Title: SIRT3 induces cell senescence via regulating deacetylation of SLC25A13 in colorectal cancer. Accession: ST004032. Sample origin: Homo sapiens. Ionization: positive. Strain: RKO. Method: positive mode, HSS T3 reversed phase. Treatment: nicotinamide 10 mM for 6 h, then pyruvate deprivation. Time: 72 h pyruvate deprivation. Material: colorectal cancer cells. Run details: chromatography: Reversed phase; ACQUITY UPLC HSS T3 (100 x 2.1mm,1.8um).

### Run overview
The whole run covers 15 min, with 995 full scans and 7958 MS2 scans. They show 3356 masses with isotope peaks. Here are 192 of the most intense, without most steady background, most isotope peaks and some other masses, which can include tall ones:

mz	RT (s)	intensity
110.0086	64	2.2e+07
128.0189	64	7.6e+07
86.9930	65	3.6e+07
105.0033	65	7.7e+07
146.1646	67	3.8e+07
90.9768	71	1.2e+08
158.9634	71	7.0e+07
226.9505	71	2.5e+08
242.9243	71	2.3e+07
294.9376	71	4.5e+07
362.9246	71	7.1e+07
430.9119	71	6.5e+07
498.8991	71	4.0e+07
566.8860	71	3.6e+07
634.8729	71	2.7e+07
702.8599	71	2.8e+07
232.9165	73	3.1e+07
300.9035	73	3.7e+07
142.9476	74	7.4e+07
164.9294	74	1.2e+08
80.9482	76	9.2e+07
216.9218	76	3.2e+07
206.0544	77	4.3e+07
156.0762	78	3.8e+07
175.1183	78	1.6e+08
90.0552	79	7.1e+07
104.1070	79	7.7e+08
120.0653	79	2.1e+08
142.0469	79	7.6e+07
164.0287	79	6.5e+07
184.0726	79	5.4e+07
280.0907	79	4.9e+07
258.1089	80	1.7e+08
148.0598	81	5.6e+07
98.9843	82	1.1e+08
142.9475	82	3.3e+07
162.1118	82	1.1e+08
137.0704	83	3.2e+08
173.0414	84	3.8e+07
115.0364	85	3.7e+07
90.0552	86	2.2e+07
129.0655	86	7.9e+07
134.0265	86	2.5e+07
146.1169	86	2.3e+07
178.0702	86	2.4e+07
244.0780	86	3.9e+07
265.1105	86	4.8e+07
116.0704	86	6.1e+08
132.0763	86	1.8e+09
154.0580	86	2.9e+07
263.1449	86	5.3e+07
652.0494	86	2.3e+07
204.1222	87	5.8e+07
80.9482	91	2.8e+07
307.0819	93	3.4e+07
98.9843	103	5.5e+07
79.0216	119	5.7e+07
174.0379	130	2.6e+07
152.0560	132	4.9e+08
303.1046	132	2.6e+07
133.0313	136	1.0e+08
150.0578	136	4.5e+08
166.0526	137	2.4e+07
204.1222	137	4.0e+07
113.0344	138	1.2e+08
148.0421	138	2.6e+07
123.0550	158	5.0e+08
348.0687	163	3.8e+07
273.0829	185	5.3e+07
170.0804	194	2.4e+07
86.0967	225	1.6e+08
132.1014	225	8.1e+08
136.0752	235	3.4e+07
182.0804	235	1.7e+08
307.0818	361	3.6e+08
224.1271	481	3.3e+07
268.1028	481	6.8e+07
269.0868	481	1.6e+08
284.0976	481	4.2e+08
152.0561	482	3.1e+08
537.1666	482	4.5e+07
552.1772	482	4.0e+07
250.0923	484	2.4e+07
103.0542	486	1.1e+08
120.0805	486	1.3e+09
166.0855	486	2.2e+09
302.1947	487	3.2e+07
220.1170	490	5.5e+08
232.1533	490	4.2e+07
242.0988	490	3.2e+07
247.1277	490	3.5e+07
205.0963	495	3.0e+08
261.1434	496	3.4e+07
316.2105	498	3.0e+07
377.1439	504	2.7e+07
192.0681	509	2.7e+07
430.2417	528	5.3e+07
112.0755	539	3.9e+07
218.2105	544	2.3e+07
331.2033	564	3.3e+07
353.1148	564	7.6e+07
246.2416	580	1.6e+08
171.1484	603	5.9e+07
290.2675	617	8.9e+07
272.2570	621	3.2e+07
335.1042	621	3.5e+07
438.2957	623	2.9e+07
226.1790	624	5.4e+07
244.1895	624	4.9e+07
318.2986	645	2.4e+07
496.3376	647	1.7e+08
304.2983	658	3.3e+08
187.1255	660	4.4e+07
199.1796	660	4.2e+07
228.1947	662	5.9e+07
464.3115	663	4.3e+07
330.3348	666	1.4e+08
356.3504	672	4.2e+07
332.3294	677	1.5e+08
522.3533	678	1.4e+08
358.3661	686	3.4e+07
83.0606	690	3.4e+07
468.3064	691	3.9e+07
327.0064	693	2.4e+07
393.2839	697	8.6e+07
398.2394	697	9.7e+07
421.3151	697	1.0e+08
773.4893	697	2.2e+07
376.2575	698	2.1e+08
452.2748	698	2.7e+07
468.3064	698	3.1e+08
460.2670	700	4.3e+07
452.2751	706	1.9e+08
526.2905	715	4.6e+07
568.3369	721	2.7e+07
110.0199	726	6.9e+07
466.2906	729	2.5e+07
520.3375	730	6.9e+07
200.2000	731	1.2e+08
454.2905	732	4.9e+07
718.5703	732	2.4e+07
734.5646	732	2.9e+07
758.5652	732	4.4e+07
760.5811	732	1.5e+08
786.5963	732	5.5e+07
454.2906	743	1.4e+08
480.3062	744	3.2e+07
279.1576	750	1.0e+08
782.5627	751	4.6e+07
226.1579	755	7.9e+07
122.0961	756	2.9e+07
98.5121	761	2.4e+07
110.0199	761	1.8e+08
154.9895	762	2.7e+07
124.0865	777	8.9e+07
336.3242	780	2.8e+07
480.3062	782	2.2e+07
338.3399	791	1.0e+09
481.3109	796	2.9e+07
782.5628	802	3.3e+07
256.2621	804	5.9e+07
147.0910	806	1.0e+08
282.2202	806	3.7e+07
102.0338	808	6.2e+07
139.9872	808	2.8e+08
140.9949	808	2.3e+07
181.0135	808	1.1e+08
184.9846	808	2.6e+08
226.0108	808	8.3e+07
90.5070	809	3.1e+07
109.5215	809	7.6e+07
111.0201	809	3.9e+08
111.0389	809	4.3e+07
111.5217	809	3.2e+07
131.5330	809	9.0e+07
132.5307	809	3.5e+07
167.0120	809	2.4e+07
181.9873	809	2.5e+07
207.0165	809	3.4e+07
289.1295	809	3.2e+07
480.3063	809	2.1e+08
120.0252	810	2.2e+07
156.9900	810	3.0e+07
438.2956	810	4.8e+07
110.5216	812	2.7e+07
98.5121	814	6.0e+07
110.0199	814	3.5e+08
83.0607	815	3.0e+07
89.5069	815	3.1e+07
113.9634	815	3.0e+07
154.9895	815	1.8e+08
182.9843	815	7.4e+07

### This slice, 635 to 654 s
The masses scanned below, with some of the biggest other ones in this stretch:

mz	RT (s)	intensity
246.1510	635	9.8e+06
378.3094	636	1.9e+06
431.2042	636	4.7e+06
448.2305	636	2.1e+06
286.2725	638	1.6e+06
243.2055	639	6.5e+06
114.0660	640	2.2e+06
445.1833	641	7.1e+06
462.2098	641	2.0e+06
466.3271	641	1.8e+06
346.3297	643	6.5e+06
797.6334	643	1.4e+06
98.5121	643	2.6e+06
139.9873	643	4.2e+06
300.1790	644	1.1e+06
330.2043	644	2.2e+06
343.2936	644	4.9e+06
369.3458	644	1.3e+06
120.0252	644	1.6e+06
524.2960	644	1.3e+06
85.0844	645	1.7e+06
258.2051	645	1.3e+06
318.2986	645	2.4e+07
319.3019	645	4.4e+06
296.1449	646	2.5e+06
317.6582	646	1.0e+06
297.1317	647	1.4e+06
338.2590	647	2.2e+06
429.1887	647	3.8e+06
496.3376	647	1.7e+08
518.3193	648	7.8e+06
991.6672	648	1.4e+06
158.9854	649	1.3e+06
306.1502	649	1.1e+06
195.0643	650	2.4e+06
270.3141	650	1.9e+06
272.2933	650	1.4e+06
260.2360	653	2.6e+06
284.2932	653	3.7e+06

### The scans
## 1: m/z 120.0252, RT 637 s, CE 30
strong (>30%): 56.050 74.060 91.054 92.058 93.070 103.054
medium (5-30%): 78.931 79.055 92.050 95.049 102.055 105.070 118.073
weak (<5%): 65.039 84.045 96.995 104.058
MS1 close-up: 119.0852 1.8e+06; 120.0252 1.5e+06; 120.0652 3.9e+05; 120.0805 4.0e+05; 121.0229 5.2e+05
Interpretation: No confident formula. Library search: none.

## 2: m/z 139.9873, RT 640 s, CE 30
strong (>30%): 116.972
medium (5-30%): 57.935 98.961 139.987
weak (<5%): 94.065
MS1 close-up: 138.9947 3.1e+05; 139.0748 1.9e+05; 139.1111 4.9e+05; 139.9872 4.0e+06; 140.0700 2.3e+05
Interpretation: Reads as inorganic or metal-containing ion. This scan alone may not settle the call.

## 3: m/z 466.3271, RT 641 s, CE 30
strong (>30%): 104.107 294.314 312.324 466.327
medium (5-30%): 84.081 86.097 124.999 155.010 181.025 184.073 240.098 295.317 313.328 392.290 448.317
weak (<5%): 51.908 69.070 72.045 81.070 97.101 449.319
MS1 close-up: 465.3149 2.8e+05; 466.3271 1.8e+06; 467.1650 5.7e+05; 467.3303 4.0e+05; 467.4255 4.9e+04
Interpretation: Ion formula C23H49NO6P+; adduct and structure open.

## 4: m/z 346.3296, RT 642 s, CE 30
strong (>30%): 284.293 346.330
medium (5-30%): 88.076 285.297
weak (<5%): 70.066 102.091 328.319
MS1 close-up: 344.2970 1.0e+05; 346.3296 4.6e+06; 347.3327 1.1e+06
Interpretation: Ion formula C20H44NO3+; adduct and structure open.

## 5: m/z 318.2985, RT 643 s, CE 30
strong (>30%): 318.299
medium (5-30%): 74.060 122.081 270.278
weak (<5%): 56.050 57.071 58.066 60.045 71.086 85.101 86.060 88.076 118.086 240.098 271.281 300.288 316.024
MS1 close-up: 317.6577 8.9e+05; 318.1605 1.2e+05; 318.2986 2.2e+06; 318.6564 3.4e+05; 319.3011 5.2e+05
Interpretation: Ion formula C18H40NO3+; adduct and structure open.
Peak formulas, by exact mass: m/z 56.050 C3H6N+; m/z 57.071 C4H9+; m/z 58.066 C3H8N+; m/z 60.045 C2H6NO+; m/z 71.086 C5H11+; m/z 74.060 C3H8NO+; m/z 85.101 C6H13+; m/z 86.060 C4H8NO+; m/z 88.076 C4H10NO+; m/z 118.086 C5H12NO2+; m/z 122.081 C4H12NO3+; m/z 318.299 C18H40NO3+ precursor

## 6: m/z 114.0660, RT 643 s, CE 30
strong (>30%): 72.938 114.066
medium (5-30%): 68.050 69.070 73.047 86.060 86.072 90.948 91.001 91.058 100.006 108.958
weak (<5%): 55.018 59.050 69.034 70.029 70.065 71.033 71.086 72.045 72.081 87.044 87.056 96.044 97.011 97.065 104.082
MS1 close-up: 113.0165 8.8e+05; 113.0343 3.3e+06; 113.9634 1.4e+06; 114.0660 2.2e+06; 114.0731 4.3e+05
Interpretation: Best ion formula, uncertain: C4H8N3O+. This spectrum alone may not be enough to confirm it. The spectrum may be mixed.

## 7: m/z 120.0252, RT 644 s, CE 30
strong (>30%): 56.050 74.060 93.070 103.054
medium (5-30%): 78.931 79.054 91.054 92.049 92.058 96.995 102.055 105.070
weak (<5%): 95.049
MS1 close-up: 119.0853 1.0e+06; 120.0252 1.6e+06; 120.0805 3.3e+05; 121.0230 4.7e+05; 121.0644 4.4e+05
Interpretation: No confident formula. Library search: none.

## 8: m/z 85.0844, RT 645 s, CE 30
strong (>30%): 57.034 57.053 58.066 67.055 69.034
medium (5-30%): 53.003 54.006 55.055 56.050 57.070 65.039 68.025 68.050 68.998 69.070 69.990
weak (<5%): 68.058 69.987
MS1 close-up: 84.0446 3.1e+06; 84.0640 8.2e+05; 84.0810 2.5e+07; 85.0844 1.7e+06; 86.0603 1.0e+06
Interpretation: Mass differences fit C2H4 to 57.053. No confident formula. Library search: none.

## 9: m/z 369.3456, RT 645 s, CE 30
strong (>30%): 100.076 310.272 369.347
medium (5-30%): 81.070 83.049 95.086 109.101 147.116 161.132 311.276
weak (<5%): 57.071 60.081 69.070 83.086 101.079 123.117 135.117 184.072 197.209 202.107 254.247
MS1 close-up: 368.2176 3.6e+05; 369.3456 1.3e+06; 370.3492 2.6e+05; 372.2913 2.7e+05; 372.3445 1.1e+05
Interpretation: Best ion formula, uncertain: C22H45N2O2+. This spectrum alone may not be enough to confirm it.
Peak formulas, by exact mass: m/z 57.071 C4H9+; m/z 81.070 C6H9+; m/z 83.049 C5H7O+; m/z 95.086 C7H11+; m/z 100.076 C5H10NO+; m/z 109.101 C8H13+; m/z 123.117 C9H15+; m/z 135.117 C10H15+; m/z 147.116 C11H15+; m/z 161.132 C12H17+; m/z 369.347 C22H45N2O2+ precursor

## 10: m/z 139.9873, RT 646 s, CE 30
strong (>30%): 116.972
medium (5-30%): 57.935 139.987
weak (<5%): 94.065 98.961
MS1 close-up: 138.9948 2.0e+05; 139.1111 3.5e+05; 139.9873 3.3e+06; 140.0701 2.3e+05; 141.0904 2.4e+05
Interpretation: Reads as inorganic or metal-containing ion.

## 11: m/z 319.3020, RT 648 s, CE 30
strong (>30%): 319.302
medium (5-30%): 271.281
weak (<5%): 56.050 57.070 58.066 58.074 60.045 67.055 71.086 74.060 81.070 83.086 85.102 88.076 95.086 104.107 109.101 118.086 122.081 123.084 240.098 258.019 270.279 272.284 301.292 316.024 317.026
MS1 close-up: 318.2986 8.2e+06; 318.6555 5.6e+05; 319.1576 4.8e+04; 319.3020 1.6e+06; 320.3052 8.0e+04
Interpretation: Best ion formula, uncertain: C18H40NO3+. What was isolated is the M+1 isotope of that ion.

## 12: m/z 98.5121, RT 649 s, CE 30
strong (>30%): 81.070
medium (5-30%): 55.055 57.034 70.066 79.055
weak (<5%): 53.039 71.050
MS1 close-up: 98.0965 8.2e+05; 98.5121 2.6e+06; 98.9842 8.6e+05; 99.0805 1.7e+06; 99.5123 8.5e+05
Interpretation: No confident formula. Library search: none. The spectrum may be mixed.

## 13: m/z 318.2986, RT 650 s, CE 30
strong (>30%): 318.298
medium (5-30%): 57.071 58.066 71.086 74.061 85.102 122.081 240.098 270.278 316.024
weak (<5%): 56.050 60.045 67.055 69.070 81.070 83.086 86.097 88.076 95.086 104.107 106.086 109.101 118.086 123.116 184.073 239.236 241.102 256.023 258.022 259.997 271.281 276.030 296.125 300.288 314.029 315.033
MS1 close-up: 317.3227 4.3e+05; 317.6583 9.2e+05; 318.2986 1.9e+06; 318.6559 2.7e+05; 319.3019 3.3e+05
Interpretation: Best ion formula, uncertain: C18H40NO3+.
Peak formulas, by exact mass: m/z 56.050 C3H6N+; m/z 57.071 C4H9+; m/z 58.066 C3H8N+; m/z 60.045 C2H6NO+; m/z 67.055 C5H7+; m/z 69.070 C5H9+; m/z 71.086 C5H11+; m/z 74.061 C3H8NO+; m/z 81.070 C6H9+; m/z 83.086 C6H11+; m/z 85.102 C6H13+; m/z 86.097 C5H12N+; m/z 88.076 C4H10NO+; m/z 95.086 C7H11+; m/z 104.107 C5H14NO+; m/z 106.086 C4H12NO2+; m/z 109.101 C8H13+; m/z 118.086 C5H12NO2+; m/z 122.081 C4H12NO3+; m/z 123.116 C9H15+; m/z 300.288 C18H38NO2+ (H2O lost); m/z 318.298 C18H40NO3+ precursor

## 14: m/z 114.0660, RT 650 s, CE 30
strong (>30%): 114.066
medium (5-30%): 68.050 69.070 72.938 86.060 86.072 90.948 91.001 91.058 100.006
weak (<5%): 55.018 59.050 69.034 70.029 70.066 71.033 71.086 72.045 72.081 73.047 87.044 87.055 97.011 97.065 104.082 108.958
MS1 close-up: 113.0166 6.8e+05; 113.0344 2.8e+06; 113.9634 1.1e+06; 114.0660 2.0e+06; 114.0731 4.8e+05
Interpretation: Best ion formula, uncertain: C4H8N3O+. This spectrum alone may not be enough to confirm it. The spectrum may be mixed.

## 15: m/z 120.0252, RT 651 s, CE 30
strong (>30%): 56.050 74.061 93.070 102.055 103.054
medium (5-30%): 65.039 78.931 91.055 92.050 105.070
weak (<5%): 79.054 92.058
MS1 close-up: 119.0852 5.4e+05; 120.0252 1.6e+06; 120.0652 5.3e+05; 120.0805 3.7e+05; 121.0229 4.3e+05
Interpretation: No confident formula. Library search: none.

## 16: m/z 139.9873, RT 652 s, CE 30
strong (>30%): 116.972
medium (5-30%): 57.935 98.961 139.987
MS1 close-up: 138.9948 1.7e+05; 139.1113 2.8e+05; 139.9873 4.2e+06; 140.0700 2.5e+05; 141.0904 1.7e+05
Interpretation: Reads as inorganic or metal-containing ion.

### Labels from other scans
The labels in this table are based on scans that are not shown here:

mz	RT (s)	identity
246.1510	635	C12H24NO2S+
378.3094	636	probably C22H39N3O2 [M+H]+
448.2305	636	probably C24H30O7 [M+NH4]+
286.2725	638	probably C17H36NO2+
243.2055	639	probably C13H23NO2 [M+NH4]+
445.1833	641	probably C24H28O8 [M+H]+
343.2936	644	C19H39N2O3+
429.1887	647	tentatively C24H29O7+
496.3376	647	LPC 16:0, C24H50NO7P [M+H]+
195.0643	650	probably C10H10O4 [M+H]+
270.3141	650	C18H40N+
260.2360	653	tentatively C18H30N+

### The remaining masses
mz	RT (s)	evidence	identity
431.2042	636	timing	probably [M+H]+ of the molecule that gives 448.2305 (C24H30O7)
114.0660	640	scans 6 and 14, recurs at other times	tentatively C4H8N3O+ (the spectrum may be mixed) (perhaps background, or a peak's tail)
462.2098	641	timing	probably [M+NH4]+ of the molecule that gives 445.1833 (C24H28O8)
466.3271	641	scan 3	probably C23H49NO6P+
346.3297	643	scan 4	probably C20H44NO3+
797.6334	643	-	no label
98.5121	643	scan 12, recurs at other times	no label (perhaps background, or a peak's tail)
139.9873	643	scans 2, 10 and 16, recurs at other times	probably an inorganic or metal-containing ion (perhaps background, or a peak's tail)
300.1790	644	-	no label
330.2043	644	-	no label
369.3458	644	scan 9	tentatively C22H45N2O2+
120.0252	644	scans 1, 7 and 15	no label
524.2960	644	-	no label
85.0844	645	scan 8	no label
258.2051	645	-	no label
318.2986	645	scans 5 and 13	C18H40NO3+
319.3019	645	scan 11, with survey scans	probably an isotope peak of 318.2986
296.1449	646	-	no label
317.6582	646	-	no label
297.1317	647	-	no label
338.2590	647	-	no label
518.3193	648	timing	probably [M+Na]+ of the molecule that gives 496.3376 (LPC 16:0)
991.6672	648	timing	probably [2M+H]+ of the molecule that gives 496.3376 (LPC 16:0)
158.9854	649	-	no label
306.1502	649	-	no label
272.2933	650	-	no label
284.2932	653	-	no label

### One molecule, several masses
- At 636 s, 2 masses probably come from one molecule, C24H30O7: 448.2305 [M+NH4]+ and 431.2042 [M+H]+.
- At 641 s, 2 masses probably come from one molecule, C24H28O8: 445.1833 [M+H]+ and 462.2098 [M+NH4]+.
- At 647 s, 3 masses probably come from one molecule, LPC 16:0 (C24H50NO7P): 496.3376 [M+H]+, 518.3193 [M+Na]+ and 991.6672 [2M+H]+.